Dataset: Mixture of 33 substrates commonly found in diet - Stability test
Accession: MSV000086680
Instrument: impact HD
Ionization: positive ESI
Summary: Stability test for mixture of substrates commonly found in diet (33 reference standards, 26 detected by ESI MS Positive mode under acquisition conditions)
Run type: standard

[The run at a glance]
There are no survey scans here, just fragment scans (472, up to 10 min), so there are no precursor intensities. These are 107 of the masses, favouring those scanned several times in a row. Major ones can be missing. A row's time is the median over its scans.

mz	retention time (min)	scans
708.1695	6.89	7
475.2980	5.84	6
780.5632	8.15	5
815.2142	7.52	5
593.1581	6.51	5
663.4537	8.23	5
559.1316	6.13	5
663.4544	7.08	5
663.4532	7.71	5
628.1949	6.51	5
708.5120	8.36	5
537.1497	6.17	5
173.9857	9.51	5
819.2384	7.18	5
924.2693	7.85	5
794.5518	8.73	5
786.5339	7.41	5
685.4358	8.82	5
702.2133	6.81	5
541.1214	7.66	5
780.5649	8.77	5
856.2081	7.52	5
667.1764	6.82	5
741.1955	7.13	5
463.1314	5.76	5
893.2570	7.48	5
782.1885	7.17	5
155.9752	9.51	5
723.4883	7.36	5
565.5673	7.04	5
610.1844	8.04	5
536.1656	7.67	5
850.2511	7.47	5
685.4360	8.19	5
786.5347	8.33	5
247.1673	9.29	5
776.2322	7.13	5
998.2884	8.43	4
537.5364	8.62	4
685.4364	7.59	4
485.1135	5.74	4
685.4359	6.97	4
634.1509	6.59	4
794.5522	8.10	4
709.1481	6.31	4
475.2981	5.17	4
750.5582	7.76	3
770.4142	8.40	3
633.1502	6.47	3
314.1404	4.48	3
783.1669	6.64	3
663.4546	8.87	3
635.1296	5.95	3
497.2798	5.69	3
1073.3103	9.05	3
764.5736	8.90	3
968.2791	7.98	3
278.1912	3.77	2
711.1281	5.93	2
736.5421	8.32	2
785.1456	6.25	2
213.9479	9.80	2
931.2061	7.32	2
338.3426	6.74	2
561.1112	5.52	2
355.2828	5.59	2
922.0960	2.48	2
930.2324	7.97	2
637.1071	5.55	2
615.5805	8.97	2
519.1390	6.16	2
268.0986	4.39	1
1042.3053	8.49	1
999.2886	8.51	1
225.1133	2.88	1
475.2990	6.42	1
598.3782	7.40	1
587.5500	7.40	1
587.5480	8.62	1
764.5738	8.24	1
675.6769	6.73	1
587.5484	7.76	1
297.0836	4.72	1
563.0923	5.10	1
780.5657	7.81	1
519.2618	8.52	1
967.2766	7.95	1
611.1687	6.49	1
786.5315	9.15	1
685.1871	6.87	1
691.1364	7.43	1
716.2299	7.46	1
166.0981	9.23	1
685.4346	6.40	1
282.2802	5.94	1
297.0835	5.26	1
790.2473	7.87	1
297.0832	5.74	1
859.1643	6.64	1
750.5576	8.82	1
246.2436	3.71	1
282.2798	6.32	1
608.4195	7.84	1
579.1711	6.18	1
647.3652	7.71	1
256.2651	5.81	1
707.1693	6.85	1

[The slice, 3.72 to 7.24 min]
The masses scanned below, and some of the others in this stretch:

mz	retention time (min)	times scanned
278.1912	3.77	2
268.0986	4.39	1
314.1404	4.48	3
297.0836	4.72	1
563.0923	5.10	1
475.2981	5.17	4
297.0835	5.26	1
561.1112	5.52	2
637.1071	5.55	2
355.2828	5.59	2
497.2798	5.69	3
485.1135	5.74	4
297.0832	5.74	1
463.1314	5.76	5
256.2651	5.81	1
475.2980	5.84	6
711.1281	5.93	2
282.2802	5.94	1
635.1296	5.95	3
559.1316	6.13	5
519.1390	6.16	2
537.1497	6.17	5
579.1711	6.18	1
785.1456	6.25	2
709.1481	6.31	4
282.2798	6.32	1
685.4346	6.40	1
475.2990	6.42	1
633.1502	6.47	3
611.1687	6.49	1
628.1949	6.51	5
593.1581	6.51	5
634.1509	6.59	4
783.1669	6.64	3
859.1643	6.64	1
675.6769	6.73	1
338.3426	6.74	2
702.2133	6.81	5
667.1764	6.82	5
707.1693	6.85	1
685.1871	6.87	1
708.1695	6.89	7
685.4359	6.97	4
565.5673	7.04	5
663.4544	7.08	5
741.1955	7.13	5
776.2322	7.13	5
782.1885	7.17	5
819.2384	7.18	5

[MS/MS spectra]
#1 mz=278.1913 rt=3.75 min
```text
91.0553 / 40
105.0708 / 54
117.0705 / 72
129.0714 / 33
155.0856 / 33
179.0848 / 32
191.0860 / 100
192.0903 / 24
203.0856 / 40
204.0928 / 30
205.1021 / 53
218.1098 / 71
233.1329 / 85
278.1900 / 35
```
Ion formula C20H24N+; adduct and structure open. Confidence 1.00. Class: Dibenzocycloheptenes.
Peaks: 91.0553: C7H7+; 105.0708: C8H9+; 117.0705: C9H9+; 129.0714: C10H9+; 155.0856: C12H11+; 191.0860: C15H11+ (loss of C5H13N); 205.1021: C16H13+ (loss of C4H11N); 218.1098: C17H14+•; 233.1329: C18H17+ (loss of C2H7N); 278.1900: precursor

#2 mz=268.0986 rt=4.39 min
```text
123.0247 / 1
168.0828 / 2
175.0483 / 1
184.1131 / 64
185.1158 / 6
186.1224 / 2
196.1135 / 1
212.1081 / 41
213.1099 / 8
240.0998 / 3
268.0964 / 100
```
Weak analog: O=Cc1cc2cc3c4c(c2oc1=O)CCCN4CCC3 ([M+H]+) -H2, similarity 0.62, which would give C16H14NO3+. Ranked ion formulas (unconfirmed): C16H14NO3+, score 0.84. The first would be C16H13NO3 as [M+H]+. Under C16H14NO3+: assigned product ions: 212.1081 C14H14NO+, 184.1131 C13H14N+.

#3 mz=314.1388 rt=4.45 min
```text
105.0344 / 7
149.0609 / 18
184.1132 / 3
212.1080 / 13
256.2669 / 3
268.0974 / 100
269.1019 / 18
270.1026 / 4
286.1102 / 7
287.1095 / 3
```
[M+H]+ of C18H19NO4; best candidate, uncertain: Coumarin 314, CCOC(=O)c1cc2cc3c4c(c2oc1=O)CCCN4CCC3. Confidence 0.55.
Peaks: 105.0344: C7H5O+; 149.0609: C9H9O2+; 212.1080: C14H14NO+; 268.0974: C16H14NO3+ (loss of C2H6O); 286.1102: C16H16NO4+ (loss of C2H4)
Possible structures for C18H19NO4 [M+H]+ (probability): Coumarin 314, CCOC(=O)c1cc2cc3c4c(c2oc1=O)CCCN4CCC3: 55%; none of these: 45%

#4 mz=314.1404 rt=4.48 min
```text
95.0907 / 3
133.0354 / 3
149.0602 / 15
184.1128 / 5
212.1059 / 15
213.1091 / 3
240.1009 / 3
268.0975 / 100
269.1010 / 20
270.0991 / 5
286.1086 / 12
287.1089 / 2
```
Ion formula C18H20NO4+; adduct and structure open. Confidence 0.99.
Peaks: 149.0602: C9H9O2+; 184.1128: C13H14N+; 212.1059: C11H16O4+•; 268.0975: C16H14NO3+ (loss of C2H6O); 286.1086: C16H16NO4+ (loss of C2H4)

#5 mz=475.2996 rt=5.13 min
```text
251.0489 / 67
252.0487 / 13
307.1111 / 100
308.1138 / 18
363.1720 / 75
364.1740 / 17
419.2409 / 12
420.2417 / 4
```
C28H44O4P+; most likely C28H43O4P as [M+H]+. No structure assigned. Confidence 0.90.
Peaks: 251.0489: C12H12O4P+; 307.1111: C16H20O4P+; 363.1720: C20H28O4P+

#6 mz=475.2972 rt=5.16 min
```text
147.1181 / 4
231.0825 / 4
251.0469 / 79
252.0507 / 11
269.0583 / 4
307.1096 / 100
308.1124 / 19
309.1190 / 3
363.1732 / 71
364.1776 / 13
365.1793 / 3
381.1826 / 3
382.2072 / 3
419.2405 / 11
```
C28H44O4P+; most likely C28H43O4P as [M+H]+. No structure assigned. Confidence 0.90.
Peaks: 251.0469: C12H12O4P+; 307.1096: C16H20O4P+; 363.1732: C20H28O4P+; 419.2405: C24H36O4P+ (loss of C4H8)

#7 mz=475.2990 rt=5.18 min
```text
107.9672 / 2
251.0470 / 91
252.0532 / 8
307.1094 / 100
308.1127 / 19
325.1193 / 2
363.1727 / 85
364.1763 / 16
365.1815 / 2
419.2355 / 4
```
C28H44O4P+; most likely C28H43O4P as [M+H]+. No structure assigned. Confidence 0.90. Class: Organic phosphoric acids and derivatives.
Peaks: 251.0470: C12H12O4P+; 307.1094: C16H20O4P+; 363.1727: C20H28O4P+

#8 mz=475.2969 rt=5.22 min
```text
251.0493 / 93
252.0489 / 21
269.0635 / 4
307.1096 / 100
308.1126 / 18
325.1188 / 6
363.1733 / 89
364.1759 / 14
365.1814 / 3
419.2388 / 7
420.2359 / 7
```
C28H44O4P+; most likely C28H43O4P as [M+H]+. No structure assigned. Confidence 0.90. Class: Organic phosphoric acids and derivatives.
Peaks: 307.1096: C16H20O4P+; 363.1733: C20H28O4P+; 419.2388: C24H36O4P+ (loss of C4H8)

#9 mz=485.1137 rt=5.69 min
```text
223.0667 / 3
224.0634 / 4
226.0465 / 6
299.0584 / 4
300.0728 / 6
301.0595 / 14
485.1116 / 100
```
Ion formula C23H21F3N2NaO3S+; adduct and structure open. This ion alone may not settle the call. Confidence 0.90.

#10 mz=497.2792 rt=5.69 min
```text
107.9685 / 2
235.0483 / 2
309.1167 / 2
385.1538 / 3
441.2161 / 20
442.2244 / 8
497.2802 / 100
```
Ion formula C28H43NaO4P+; adduct and structure open. This ion alone may not settle the call.

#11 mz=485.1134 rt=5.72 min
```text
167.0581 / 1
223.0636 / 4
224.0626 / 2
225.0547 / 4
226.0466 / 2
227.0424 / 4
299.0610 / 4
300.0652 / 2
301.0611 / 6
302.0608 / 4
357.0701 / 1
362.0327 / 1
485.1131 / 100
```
Reads as siloxane background ion. Confidence 0.90.

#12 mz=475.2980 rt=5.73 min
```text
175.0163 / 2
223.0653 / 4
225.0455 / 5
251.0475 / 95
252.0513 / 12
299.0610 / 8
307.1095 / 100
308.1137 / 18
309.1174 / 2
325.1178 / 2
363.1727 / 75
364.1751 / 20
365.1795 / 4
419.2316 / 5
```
C28H44O4P+; most likely C28H43O4P as [M+H]+. No structure assigned. Confidence 0.90.
Peaks: 251.0475: C12H12O4P+; 307.1095: C16H20O4P+; 363.1727: C20H28O4P+

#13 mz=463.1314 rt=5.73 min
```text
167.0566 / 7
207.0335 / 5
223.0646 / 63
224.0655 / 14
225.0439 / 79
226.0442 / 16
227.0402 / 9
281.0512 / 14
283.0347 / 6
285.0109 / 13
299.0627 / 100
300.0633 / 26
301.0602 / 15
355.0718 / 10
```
Unknown.

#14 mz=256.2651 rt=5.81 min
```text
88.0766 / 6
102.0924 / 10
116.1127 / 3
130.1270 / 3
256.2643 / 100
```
[M+H]+ of C16H33NO; probably Palmitamide, CCCCCCCCCCCCCCCC(N)=O or a near isomer. Confidence 0.77.
Peaks: 88.0766: C4H10NO+; 102.0924: C5H12NO+; 256.2643: precursor

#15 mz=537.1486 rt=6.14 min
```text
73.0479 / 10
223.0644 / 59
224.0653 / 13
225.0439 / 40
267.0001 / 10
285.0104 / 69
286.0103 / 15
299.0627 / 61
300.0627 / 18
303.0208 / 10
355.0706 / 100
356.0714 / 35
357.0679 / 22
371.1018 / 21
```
Reads as siloxane background ion. Confidence 0.95.

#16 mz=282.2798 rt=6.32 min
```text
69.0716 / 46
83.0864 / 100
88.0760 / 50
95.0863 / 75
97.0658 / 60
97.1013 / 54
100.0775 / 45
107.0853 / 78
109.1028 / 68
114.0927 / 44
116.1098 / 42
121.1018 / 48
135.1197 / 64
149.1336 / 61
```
C18H36NO+; most likely C18H35NO as [M+H]+. No structure assigned. Confidence 0.82.
Peaks: 83.0864: C6H11+; 88.0760: C4H10NO+; 95.0863: C7H11+; 97.0658: C6H9O+; 97.1013: C7H13+; 100.0775: C5H10NO+; 107.0853: C8H11+; 109.1028: C8H13+; 114.0927: C6H12NO+; 121.1018: C9H13+; 149.1336: C11H17+

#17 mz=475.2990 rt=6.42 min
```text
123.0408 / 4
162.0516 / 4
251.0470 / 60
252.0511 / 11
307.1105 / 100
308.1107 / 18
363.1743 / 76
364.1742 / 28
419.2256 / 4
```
C28H44O4P+; most likely C28H43O4P as [M+H]+. No structure assigned. Confidence 0.90.
Peaks: 251.0470: C12H12O4P+; 307.1105: C16H20O4P+; 363.1743: C20H28O4P+

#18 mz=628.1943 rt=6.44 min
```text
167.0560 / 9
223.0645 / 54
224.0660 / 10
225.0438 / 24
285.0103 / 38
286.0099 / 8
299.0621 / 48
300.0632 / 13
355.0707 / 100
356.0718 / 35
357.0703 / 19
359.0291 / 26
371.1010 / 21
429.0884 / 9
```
Reads as siloxane background ion. Confidence 0.95.

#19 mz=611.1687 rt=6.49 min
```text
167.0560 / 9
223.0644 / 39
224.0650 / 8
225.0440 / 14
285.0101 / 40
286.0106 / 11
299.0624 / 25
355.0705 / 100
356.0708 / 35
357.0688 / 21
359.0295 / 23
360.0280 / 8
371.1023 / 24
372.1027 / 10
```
Reads as siloxane background ion. Confidence 0.95.

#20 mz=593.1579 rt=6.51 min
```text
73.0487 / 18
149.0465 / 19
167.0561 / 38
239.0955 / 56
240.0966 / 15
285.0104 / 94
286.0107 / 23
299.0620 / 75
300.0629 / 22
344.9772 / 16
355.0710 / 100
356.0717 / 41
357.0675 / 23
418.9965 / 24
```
Reads as siloxane background ion. Confidence 0.95.

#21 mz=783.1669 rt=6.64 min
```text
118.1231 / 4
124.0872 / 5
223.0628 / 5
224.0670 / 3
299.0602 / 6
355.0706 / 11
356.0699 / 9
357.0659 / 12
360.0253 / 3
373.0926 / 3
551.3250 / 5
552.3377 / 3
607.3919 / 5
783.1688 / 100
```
By mass alone: 124.0872 C6H10N3+, 118.1231 C6H16NO+.

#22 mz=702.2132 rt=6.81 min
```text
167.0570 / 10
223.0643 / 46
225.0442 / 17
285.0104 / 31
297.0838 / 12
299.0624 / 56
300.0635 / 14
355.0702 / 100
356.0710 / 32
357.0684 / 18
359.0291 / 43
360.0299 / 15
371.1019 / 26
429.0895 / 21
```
Reads as siloxane background ion. Confidence 0.95.

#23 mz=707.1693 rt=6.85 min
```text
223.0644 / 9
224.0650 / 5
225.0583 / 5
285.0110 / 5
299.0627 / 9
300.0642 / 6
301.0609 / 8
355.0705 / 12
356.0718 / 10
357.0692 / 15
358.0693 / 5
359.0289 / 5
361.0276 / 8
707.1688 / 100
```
Reads as siloxane background ion. A better scan would help confirm this. Confidence 0.93.

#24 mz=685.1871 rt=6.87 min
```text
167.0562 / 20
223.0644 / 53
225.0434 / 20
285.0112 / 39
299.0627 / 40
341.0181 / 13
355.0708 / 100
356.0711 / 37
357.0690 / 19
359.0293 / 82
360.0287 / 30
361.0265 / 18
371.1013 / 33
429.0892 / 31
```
Reads as siloxane background ion. Confidence 0.95.

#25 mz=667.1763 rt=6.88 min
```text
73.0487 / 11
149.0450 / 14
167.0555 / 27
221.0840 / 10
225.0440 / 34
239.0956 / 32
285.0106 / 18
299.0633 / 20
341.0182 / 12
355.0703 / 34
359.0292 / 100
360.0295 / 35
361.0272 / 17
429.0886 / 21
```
Reads as siloxane background ion. Confidence 0.95.

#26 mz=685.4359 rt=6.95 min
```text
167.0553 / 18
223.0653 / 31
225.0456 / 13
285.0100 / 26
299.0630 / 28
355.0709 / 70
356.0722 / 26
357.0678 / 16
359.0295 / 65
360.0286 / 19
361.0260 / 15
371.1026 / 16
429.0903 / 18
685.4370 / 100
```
Reads as siloxane background ion. Confidence 0.95.

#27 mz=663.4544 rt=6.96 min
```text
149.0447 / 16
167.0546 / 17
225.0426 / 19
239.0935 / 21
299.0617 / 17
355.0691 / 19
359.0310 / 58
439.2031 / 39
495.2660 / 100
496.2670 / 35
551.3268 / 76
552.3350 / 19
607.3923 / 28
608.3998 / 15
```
Ion formula probably C42H64O4P+. A better scan would help confirm this.

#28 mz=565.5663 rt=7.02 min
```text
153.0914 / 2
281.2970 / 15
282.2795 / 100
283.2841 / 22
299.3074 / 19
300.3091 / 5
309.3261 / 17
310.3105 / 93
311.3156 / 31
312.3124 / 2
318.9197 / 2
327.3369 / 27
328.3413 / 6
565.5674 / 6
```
[M+H]+ of C36H72N2O2; probably N-[2-(hexadecanoylamino)ethyl]octadecanamide, CCCCCCCCCCCCCCCCCC(=O)NCCNC(=O)CCCCCCCCCCCCCCC or a near isomer. Confidence 0.73. Class: Fatty Acyls.
Peaks: 281.2970: C18H37N2+; 282.2795: C18H36NO+; 299.3074: C18H39N2O+; 310.3105: C20H40NO+; 565.5674: precursor

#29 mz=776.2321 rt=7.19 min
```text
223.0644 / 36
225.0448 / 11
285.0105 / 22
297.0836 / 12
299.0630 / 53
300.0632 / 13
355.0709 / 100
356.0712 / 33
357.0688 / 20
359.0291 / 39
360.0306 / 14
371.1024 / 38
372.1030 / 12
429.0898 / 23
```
Reads as siloxane background ion. Confidence 0.95.

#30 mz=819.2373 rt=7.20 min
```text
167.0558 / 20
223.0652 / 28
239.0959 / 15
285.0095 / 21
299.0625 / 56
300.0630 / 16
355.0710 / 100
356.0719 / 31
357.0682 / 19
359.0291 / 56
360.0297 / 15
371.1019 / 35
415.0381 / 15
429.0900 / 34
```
Reads as siloxane background ion. Confidence 0.95.

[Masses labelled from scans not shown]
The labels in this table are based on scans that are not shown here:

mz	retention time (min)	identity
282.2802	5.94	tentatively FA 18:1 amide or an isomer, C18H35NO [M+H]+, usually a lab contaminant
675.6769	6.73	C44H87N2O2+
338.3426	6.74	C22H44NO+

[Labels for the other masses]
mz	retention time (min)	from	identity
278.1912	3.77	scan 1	C20H24N+
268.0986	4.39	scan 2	no label
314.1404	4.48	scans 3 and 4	tentatively Coumarin 314, C18H19NO4 [M+H]+, usually a lab contaminant
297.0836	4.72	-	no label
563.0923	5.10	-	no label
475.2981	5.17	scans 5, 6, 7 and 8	probably C28H43O4P [M+H]+
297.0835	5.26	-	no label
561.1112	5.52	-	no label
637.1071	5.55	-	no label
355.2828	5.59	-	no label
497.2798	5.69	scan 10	probably C28H43NaO4P+
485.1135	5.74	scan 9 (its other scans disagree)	probably C23H21F3N2NaO3S+
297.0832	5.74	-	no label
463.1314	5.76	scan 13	no label
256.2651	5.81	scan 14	likely Palmitamide or an isomer, C16H33NO [M+H]+, usually a lab contaminant
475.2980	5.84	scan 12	probably C28H43O4P [M+H]+
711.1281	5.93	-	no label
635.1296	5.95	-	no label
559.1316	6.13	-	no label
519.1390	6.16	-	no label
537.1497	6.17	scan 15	probably a siloxane background ion
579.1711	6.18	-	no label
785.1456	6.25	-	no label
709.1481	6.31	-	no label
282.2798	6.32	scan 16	probably C18H35NO [M+H]+
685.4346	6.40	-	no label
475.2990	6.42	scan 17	probably C28H43O4P [M+H]+
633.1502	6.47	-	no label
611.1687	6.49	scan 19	probably a siloxane background ion
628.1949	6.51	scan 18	probably a siloxane background ion
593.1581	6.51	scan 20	probably a siloxane background ion
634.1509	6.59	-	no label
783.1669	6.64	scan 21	no label
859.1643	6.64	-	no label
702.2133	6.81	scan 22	probably a siloxane background ion
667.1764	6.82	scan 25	probably a siloxane background ion
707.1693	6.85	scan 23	probably a siloxane background ion
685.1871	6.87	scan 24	probably a siloxane background ion
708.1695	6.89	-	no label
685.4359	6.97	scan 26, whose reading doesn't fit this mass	no label
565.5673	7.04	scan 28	likely N-[2-(hexadecanoylamino)ethyl]octadecanamide or an isomer, C36H72N2O2 [M+H]+, usually a lab contaminant
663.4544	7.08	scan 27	tentatively C42H64O4P+
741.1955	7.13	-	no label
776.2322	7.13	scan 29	probably a siloxane background ion
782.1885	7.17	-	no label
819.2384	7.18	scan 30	probably a siloxane background ion